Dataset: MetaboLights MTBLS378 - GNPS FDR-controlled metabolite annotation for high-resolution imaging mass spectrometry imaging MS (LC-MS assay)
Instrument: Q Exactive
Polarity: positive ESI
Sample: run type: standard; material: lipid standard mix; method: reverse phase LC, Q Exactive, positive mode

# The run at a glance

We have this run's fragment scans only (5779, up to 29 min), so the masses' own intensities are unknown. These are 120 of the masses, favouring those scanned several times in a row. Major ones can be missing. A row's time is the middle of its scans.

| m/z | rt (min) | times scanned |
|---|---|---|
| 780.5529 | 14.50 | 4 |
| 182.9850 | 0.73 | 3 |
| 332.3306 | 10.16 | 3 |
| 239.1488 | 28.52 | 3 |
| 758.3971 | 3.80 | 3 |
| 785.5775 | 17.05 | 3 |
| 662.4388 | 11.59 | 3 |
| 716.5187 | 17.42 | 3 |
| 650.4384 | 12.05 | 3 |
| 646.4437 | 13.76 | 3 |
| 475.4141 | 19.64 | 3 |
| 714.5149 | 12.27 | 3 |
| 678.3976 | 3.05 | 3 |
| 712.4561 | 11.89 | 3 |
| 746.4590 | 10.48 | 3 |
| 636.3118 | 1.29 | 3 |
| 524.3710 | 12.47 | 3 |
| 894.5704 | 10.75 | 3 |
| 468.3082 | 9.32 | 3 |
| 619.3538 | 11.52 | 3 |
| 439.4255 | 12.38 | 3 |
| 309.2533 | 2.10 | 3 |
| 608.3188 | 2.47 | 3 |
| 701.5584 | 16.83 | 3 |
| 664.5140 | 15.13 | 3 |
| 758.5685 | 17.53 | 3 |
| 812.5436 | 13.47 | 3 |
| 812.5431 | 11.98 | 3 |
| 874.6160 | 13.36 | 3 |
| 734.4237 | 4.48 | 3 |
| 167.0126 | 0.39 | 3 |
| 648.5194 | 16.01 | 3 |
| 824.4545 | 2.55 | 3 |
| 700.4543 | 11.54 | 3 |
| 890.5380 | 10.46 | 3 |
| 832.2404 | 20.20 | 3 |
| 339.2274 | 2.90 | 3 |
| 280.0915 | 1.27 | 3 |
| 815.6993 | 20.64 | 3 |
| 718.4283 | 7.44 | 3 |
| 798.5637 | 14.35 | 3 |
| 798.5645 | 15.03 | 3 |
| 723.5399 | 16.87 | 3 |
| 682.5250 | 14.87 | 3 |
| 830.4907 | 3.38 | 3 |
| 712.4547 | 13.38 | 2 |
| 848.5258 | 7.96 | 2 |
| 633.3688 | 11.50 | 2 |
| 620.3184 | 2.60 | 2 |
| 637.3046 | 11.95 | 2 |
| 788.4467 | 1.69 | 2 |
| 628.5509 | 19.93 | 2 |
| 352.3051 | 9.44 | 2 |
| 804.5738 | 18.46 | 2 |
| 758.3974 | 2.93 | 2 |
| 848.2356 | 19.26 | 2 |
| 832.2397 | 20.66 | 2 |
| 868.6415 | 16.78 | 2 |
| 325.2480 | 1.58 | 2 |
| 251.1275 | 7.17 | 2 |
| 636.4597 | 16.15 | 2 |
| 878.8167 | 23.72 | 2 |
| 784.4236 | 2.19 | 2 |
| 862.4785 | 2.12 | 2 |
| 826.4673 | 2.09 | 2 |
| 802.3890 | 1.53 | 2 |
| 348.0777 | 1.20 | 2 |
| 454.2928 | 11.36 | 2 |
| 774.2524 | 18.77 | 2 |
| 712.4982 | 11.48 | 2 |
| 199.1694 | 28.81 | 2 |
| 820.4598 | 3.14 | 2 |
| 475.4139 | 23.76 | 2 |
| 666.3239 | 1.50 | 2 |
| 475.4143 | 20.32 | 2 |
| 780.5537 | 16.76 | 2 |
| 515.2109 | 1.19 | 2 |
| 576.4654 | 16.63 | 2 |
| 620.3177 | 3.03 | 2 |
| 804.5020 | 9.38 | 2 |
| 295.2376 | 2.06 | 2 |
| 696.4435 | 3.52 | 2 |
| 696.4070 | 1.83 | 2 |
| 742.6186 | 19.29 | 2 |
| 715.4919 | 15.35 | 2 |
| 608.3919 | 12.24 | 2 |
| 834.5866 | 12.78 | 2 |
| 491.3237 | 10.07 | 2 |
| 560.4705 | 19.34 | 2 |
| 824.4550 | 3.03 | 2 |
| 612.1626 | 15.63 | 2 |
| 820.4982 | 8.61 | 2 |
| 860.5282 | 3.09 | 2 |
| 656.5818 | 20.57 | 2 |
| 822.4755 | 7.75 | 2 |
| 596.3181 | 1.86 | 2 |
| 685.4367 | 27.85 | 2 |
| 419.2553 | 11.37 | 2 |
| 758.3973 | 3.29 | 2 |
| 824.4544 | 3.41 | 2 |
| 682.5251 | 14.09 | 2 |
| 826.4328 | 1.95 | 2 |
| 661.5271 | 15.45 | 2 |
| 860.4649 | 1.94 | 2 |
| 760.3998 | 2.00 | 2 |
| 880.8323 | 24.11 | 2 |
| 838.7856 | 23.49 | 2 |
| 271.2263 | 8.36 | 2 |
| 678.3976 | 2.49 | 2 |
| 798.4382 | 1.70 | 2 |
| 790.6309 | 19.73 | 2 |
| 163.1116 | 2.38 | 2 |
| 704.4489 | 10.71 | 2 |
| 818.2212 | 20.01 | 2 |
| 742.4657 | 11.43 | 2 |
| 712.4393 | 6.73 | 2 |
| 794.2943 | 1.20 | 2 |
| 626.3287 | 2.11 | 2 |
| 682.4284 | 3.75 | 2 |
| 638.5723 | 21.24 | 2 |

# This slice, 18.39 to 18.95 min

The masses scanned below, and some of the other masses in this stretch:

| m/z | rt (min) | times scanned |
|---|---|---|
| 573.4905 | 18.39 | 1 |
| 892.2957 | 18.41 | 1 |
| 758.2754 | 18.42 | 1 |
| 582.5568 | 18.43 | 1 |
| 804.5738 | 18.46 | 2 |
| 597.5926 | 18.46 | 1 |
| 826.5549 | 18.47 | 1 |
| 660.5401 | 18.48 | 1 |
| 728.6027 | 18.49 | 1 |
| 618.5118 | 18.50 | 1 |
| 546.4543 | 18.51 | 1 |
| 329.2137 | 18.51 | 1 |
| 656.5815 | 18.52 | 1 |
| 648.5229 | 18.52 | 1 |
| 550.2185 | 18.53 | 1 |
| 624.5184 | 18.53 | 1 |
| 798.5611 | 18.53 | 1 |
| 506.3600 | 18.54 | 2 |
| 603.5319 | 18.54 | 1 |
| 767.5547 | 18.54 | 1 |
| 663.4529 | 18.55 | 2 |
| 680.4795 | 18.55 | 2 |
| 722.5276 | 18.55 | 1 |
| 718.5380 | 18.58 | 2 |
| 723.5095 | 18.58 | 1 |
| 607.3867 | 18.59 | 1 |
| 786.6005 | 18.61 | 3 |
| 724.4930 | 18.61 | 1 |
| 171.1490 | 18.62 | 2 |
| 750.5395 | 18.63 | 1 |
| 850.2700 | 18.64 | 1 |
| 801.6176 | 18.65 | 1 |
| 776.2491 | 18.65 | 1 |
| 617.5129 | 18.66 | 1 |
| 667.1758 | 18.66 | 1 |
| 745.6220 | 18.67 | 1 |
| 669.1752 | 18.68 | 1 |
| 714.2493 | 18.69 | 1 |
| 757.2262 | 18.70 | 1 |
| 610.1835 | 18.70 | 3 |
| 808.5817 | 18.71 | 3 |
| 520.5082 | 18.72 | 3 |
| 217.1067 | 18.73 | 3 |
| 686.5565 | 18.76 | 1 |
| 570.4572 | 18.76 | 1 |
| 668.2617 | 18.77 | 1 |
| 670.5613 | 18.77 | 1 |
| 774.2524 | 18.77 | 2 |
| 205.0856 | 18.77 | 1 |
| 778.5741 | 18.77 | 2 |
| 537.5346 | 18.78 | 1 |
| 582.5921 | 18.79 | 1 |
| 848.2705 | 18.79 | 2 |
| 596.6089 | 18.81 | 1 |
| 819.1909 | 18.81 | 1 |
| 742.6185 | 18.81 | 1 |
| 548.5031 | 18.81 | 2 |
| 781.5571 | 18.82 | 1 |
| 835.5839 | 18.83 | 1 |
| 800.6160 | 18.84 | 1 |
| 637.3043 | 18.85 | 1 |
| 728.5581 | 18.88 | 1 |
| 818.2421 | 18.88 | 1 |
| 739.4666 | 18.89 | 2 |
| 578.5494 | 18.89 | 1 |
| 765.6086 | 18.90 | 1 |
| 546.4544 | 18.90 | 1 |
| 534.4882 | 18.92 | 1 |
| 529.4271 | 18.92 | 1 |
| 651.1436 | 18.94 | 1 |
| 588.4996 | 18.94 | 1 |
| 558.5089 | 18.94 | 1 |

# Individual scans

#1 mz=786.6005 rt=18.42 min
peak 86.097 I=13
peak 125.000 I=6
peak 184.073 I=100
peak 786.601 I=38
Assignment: phosphatidylcholine; PC 36:2; C44H84NO8P; [M+H]+.
Peak formulas, by exact mass:
  86.097 C5H12N+
  786.601 C44H85NO8P+ (precursor)

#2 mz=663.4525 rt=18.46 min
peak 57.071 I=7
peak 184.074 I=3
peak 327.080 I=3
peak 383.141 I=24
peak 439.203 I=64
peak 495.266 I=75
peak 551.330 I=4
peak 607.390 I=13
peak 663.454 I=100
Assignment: The ion is C42H64O4P+.

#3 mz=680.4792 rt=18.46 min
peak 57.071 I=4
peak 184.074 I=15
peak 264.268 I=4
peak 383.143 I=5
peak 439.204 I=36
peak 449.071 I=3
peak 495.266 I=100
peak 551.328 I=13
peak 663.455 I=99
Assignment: Likely Tris(2,4-di-tert-butylphenyl)phosphate, CC(C)(C)c1ccc(OP(=O)(Oc2ccc(C(C)(C)C)cc2C(C)(C)C)Oc2ccc(C(C)(C)C)cc2C(C)(C)C)c(C(C)(C)C)c1 (C42H63O4P, [M+NH4]+). Estimated probability 0.74. Class: Organic phosphoric acids and derivatives.
Peak formulas, by exact mass:
  383.143 C22H24O4P+
  439.204 C26H32O4P+
  495.266 C30H40O4P+ (loss of C12H27N)
  551.328 C34H48O4P+ (loss of C8H19N)
  663.455 C42H64O4P+ (loss of NH3)
Ranked candidates for C42H63O4P [M+NH4]+:
  0.74 Tris(2,4-di-tert-butylphenyl)phosphate, CC(C)(C)c1ccc(OP(=O)(Oc2ccc(C(C)(C)C)cc2C(C)(C)C)Oc2ccc(C(C)(C)C)cc2C(C)(C)C)c(C(C)(C)C)c1
  0.26 other

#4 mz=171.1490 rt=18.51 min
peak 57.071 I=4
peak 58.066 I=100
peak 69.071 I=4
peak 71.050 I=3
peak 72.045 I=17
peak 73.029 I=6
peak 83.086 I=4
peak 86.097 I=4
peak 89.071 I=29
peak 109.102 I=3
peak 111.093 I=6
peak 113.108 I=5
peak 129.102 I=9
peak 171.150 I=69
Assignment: The ion is C9H19N2O+. Estimated probability 1.00.
Peak formulas, by exact mass:
  57.071 C4H9+ (loss of C5H10N2O)
  58.066 C3H8N+ (loss of C6H11NO)
  69.071 C5H9+ (loss of C4H10N2O)
  72.045 C3H6NO+ (loss of C6H13N)
  86.097 C5H12N+ (loss of C4H7NO)
  89.071 C3H9N2O+ (loss of C6H10)
  111.093 C6H11N2+ (loss of C3H8O)
  113.108 C6H13N2+ (loss of C3H6O)
  129.102 C6H13N2O+ (loss of C3H6)
  171.150 C9H19N2O+ (precursor)
Ranked candidates for C9H18N2O [M+H]+:
  0.11 3-Cyclohexyl-1,1-dimethylurea, CN(C)C(=O)NC1CCCCC1
  0.89 other

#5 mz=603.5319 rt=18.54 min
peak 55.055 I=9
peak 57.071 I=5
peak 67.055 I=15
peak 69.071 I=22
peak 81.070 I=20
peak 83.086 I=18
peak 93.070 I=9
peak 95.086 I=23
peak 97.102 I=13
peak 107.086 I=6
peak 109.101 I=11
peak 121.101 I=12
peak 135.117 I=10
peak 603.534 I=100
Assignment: Ion C39H71O4+, likely [M+H-H2O]+ of C39H72O5; structure open. Estimated probability 0.95.
Peak formulas, by exact mass:
  55.055 C4H7+
  57.071 C4H9+
  67.055 C5H7+
  69.071 C5H9+
  81.070 C6H9+
  83.086 C6H11+
  93.070 C7H9+
  95.086 C7H11+
  97.102 C7H13+
  107.086 C8H11+
  109.101 C8H13+
  121.101 C9H13+
  135.117 C10H15+
  603.534 C39H71O4+ (precursor)

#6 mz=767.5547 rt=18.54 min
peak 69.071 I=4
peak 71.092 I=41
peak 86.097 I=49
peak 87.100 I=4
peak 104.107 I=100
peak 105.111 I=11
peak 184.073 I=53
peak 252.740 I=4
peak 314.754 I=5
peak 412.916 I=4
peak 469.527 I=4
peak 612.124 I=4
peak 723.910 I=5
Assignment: By mass alone: 104.107 C5H14NO+, 86.097 C5H12N+. Commonly read as 104.107 (choline), though other structures fit.

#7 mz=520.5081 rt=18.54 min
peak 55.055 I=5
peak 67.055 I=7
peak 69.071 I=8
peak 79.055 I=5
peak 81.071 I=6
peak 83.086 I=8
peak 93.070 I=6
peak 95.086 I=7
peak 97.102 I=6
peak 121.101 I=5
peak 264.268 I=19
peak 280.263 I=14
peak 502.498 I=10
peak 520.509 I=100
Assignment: The ion is C34H66NO2+. Estimated probability 0.99.
Peak formulas, by exact mass:
  55.055 C4H7+
  67.055 C5H7+
  69.071 C5H9+
  79.055 C6H7+
  81.071 C6H9+
  83.086 C6H11+
  93.070 C7H9+
  95.086 C7H11+
  97.102 C7H13+
  121.101 C9H13+
  502.498 C34H64NO+ (loss of H2O)
  520.509 C34H66NO2+ (precursor)

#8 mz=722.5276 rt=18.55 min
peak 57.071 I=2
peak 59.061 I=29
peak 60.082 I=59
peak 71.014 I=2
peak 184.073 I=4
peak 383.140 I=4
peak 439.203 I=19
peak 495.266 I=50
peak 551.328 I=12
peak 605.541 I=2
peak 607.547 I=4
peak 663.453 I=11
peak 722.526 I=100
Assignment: By mass alone: 60.082 C3H10N+, 59.061 C2H7N2+.

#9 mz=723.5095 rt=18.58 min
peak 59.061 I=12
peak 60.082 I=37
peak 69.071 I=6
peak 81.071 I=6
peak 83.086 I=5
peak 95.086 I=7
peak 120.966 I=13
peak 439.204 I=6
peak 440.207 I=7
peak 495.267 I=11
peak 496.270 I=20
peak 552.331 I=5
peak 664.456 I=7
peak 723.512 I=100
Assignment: By mass alone: 95.086 C7H11+, 83.086 C6H11+, 81.071 C6H9+, 69.071 C5H9+, 60.082 C3H10N+, 59.061 C2H7N2+.

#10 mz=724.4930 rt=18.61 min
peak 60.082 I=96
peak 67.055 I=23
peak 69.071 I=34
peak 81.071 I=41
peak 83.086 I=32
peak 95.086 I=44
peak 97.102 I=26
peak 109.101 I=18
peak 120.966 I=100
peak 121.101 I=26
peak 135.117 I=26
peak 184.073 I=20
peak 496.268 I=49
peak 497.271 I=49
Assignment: By mass alone: 135.117 C10H15+, 121.101 C9H13+, 109.101 C8H13+, 97.102 C7H13+, 95.086 C7H11+, 83.086 C6H11+, 81.071 C6H9+, 69.071 C5H9+, 67.055 C5H7+, 60.082 C3H10N+.

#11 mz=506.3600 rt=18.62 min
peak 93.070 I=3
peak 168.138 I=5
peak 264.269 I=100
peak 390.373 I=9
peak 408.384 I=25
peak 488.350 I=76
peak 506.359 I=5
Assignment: Likely the lipid CerP 26:1;O2 (C26H52NO6P, [M+H]+). Estimated probability 0.81.
Peak formulas, by exact mass:
  168.138 C10H18NO+
  264.269 C18H34N+
  408.384 C26H50NO2+ (loss of H3PO4)
  488.350 C26H51NO5P+ (loss of H2O)
  506.359 C26H53NO6P+ (precursor)

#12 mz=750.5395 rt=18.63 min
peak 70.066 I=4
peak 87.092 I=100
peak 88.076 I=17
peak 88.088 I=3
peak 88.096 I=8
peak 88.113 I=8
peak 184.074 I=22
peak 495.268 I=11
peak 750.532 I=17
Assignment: Tentative composition C43H77NO7P+. This scan alone may not settle the call. Much of the strong signal is not assigned to this ion.

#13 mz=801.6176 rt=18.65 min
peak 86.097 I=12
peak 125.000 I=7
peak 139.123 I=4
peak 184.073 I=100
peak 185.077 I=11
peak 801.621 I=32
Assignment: Tentative composition C45H87NO8P+.

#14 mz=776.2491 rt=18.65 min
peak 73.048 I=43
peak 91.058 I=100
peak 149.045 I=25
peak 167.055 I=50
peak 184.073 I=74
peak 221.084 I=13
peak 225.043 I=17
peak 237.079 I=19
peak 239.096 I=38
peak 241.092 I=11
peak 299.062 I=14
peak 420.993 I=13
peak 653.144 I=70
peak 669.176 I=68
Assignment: No confident match or formula.

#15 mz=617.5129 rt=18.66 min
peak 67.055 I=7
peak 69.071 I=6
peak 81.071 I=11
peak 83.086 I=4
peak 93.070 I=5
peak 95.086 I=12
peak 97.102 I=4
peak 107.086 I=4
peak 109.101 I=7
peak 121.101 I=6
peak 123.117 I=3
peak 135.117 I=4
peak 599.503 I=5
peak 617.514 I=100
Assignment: Tentative composition C39H69O5+. Estimated probability 0.70.
Peak formulas, by exact mass:
  67.055 C5H7+
  69.071 C5H9+
  81.071 C6H9+
  83.086 C6H11+
  93.070 C7H9+
  95.086 C7H11+
  97.102 C7H13+
  107.086 C8H11+
  109.101 C8H13+
  121.101 C9H13+
  123.117 C9H15+
  135.117 C10H15+
  617.514 C39H69O5+ (precursor)

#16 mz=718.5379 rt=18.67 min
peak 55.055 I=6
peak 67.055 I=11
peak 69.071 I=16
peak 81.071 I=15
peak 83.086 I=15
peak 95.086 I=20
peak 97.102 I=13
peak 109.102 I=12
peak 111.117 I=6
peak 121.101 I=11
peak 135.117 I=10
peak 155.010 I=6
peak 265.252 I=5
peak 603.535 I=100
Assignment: The ion is C39H77NO8P+. Estimated probability 0.99. Class: Glycerophospholipids.
Peak formulas, by exact mass:
  55.055 C4H7+
  67.055 C5H7+
  69.071 C5H9+
  81.071 C6H9+
  83.086 C6H11+
  95.086 C7H11+
  97.102 C7H13+
  109.102 C8H13+
  111.117 C8H15+
  121.101 C9H13+
  135.117 C10H15+
  155.010 C3H8O5P+

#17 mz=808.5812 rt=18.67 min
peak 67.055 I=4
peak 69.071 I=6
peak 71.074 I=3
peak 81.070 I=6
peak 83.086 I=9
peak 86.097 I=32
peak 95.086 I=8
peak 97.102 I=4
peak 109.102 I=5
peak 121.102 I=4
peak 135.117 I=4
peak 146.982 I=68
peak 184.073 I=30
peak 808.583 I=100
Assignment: Tentative composition C44H84NNaO8P+. Estimated probability 0.52.
Peak formulas, by exact mass:
  67.055 C5H7+
  69.071 C5H9+
  81.070 C6H9+
  83.086 C6H11+
  86.097 C5H12N+
  95.086 C7H11+
  97.102 C7H13+
  109.102 C8H13+
  121.102 C9H13+
  135.117 C10H15+
  146.982 C2H5NaO4P+
  808.583 C44H84NNaO8P+ (precursor)

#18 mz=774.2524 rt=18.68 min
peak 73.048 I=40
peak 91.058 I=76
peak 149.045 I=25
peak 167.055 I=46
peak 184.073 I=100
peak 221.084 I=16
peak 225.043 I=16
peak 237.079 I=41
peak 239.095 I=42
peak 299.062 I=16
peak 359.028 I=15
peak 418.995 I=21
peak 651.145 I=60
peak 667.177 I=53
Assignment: Reads as siloxane background ion. This scan alone may not settle the call. Estimated probability 0.93.

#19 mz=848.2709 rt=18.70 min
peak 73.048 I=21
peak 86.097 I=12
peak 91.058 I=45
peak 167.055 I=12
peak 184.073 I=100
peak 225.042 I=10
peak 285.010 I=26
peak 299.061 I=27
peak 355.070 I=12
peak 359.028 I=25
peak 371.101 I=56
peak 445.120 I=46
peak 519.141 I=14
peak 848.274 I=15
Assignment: Reads as siloxane background ion. Estimated probability 0.95.

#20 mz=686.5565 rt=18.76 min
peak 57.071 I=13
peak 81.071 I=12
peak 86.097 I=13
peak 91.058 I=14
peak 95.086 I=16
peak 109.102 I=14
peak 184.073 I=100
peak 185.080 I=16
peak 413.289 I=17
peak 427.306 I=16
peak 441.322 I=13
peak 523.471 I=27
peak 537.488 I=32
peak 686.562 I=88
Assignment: By mass alone: 109.102 C8H13+, 95.086 C7H11+, 86.097 C5H12N+, 81.071 C6H9+, 57.071 C4H9+.

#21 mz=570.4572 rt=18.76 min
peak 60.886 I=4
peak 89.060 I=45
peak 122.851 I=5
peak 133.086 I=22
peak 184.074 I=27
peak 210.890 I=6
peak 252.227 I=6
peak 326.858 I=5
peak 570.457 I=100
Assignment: By mass alone: 133.086 C6H13O3+, 89.060 C4H9O2+. Commonly read as 133.086 (polyethylene glycol unit), 89.060 (polyethylene glycol unit), though other structures fit.

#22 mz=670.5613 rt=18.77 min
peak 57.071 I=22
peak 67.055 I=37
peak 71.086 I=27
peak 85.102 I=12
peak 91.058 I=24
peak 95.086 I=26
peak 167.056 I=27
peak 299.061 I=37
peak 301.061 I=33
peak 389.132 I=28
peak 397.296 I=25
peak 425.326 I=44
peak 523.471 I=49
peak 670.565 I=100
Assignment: Tentative composition C39H76NO7+. Estimated probability 0.58.
Peak formulas, by exact mass:
  57.071 C4H9+
  67.055 C5H7+
  71.086 C5H11+
  85.102 C6H13+
  95.086 C7H11+
  167.056 C5H11O6+
  397.296 C23H41O5+
  425.326 C25H45O5+
  670.565 C39H76NO7+ (precursor)

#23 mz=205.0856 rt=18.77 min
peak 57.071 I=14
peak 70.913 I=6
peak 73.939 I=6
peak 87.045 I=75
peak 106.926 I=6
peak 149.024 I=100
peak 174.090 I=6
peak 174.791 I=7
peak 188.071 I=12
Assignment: [M+H-H2O]+ of C12H14O4; probably Monobutyl phthalate, CCCCOC(=O)c1ccccc1C(=O)O or a near isomer. Estimated probability 0.81.
Peak formulas, by exact mass:
  57.071 C4H9+ (loss of C8H4O3)
  87.045 C4H7O2+ (loss of C8H6O)
  149.024 C8H5O3+ (loss of C4H8)
Ranked candidates for C12H14O4 [M+H-H2O]+:
  0.32 Monobutyl phthalate, CCCCOC(=O)c1ccccc1C(=O)O
  0.68 other

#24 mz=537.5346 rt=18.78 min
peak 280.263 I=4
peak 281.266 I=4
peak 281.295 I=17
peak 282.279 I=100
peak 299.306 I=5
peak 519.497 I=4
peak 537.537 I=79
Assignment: The ion is C34H69N2O2+.

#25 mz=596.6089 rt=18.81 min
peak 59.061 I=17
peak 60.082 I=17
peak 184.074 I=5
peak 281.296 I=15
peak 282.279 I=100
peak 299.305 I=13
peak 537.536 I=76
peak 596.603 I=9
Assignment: Tentative formulas, best first: C37H78N3O2+ 0.32. By mass alone: 59.061 C2H7N2+.

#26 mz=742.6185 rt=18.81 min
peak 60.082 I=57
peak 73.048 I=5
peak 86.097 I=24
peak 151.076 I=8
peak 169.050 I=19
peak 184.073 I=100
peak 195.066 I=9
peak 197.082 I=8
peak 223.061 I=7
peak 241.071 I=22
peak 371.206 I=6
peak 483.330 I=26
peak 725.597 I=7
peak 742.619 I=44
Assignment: By mass alone: 151.076 C9H11O2+, 86.097 C5H12N+, 60.082 C3H10N+.

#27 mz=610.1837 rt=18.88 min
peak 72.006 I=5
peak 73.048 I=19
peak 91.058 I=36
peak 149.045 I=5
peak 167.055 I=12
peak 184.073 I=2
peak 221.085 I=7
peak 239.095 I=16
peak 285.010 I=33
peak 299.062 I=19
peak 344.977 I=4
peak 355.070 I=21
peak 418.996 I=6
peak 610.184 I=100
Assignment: Reads as siloxane background ion. Estimated probability 0.95.

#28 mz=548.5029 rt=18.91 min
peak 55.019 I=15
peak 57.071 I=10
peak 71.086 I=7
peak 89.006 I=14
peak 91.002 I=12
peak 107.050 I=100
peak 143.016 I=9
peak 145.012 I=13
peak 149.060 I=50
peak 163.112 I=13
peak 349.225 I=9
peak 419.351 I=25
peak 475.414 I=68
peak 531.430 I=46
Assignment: [M+NH4]+ of C35H62O3; probably Irganox 1076, CCCCCCCCCCCCCCCCCCOC(=O)CCc1cc(C(C)(C)C)c(O)c(C(C)(C)C)c1 or a near isomer. This scan alone may not settle the call. Estimated probability 0.73.
Peak formulas, by exact mass:
  55.019 C3H3O+
  57.071 C4H9+
  71.086 C5H11+
  107.050 C7H7O+
  149.060 C9H9O2+
  163.112 C11H15O+
Ranked candidates for C35H62O3 [M+NH4]+:
  0.39 Irganox 1076, CCCCCCCCCCCCCCCCCCOC(=O)CCc1cc(C(C)(C)C)c(O)c(C(C)(C)C)c1
  0.03 octadecyl 3-(2,3-ditert-butyl-4-hydroxyphenyl)propanoate, CCCCCCCCCCCCCCCCCCOC(=O)CCc1ccc(O)c(C(C)(C)C)c1C(C)(C)C
  0.58 other

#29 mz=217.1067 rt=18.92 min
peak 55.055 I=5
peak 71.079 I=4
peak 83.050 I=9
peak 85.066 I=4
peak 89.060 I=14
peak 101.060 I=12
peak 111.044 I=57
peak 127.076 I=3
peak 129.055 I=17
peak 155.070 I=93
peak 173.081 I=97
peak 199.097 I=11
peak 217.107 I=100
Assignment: Tentatively Lactone G (AA-DEG), O=C1CCCCC(=O)OCCOCCO1 (C10H16O5, [M+H]+). Estimated probability 0.62.
Peak formulas, by exact mass:
  55.055 C4H7+ (loss of C6H10O5)
  83.050 C5H7O+ (loss of C5H10O4)
  85.066 C5H9O+ (loss of C5H8O4)
  89.060 C4H9O2+ (loss of C6H8O3)
  101.060 C5H9O2+ (loss of C5H8O3)
  111.044 C6H7O2+ (loss of C4H10O3)
  129.055 C6H9O3+ (loss of C4H8O2)
  155.070 C8H11O3+ (loss of C2H6O2)
  173.081 C8H13O4+ (loss of C2H4O)
  199.097 C10H15O4+ (loss of H2O)
  217.107 C10H17O5+ (precursor)
Ranked candidates for C10H16O5 [M+H]+:
  0.62 Lactone G (AA-DEG), O=C1CCCCC(=O)OCCOCCO1
  0.38 other

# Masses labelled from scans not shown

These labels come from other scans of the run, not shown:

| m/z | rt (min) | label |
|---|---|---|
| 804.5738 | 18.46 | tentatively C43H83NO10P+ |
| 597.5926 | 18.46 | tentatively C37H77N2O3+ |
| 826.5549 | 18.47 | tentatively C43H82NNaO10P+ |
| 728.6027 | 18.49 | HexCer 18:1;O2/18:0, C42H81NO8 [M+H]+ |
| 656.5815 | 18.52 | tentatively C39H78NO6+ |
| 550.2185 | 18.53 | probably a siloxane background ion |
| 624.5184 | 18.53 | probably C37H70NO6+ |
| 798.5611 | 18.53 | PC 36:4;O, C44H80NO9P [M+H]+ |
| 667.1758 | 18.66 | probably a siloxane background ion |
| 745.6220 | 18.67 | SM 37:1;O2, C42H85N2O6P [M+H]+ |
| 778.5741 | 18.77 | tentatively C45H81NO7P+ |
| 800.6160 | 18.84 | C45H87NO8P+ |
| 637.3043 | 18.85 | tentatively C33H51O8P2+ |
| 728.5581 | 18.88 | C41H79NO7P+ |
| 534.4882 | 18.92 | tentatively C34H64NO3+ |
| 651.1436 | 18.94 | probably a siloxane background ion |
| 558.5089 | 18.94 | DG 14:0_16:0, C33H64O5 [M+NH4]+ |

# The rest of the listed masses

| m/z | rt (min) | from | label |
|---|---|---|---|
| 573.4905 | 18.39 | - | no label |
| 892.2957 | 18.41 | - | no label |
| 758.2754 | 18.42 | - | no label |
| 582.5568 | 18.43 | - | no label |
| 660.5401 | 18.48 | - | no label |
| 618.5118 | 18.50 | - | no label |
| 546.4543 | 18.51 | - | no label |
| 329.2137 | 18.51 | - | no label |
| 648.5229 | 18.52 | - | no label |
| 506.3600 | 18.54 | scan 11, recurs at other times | likely CerP 26:1;O2, C26H52NO6P [M+H]+, often an added standard (perhaps background, or a peak's tail) |
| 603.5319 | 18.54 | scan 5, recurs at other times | probably C39H72O5 [M+H-H2O]+ (perhaps background, or a peak's tail) |
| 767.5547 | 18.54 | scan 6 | no label |
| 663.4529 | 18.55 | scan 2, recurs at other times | probably C42H64O4P+ (perhaps background, or a peak's tail) |
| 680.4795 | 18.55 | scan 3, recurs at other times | likely Tris(2,4-di-tert-butylphenyl)phosphate, C42H63O4P [M+NH4]+, usually a lab contaminant (perhaps background, or a peak's tail) |
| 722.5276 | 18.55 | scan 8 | no label |
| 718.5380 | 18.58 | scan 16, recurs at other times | C39H77NO8P+ (perhaps background, or a peak's tail) |
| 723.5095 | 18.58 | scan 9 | no label |
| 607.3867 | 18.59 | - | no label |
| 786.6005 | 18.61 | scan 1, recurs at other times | PC 36:2, C44H84NO8P [M+H]+ (perhaps background, or a peak's tail) |
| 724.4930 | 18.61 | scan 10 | no label |
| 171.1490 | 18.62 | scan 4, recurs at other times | C9H19N2O+ (perhaps background, or a peak's tail) |
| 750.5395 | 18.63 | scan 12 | tentatively C43H77NO7P+ (the spectrum may be mixed) |
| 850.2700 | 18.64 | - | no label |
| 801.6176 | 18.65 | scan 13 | perhaps an isotope peak of C45H87NO8P+ |
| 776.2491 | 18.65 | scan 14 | no label |
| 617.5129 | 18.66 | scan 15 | tentatively C39H69O5+ |
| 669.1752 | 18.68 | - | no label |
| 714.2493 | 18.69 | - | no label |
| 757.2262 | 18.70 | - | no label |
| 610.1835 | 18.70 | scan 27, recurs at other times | probably a siloxane background ion (perhaps background, or a peak's tail) |
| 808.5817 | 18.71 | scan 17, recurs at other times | tentatively C44H84NNaO8P+ (perhaps background, or a peak's tail) |
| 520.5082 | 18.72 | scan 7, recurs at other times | C34H66NO2+ (perhaps background, or a peak's tail) |
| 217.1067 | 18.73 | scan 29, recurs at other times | tentatively Lactone G (AA-DEG), C10H16O5 [M+H]+, usually a lab contaminant (perhaps background, or a peak's tail) |
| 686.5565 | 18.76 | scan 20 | no label |
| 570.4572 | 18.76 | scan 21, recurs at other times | no label (perhaps background, or a peak's tail) |
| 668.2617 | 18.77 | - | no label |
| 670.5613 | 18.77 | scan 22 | tentatively C39H76NO7+ |
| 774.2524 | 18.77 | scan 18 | probably a siloxane background ion |
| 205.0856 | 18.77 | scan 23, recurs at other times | likely Monobutyl phthalate or an isomer, C12H14O4 [M+H-H2O]+, usually a lab contaminant (perhaps background, or a peak's tail) |
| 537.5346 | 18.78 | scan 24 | probably C34H69N2O2+ |
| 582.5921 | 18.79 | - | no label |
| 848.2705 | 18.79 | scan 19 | probably a siloxane background ion |
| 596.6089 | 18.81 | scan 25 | no label |
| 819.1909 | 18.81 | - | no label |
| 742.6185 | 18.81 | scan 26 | no label |
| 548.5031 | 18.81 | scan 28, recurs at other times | likely Irganox 1076 or an isomer, C35H62O3 [M+NH4]+, usually a lab contaminant (perhaps background, or a peak's tail) |
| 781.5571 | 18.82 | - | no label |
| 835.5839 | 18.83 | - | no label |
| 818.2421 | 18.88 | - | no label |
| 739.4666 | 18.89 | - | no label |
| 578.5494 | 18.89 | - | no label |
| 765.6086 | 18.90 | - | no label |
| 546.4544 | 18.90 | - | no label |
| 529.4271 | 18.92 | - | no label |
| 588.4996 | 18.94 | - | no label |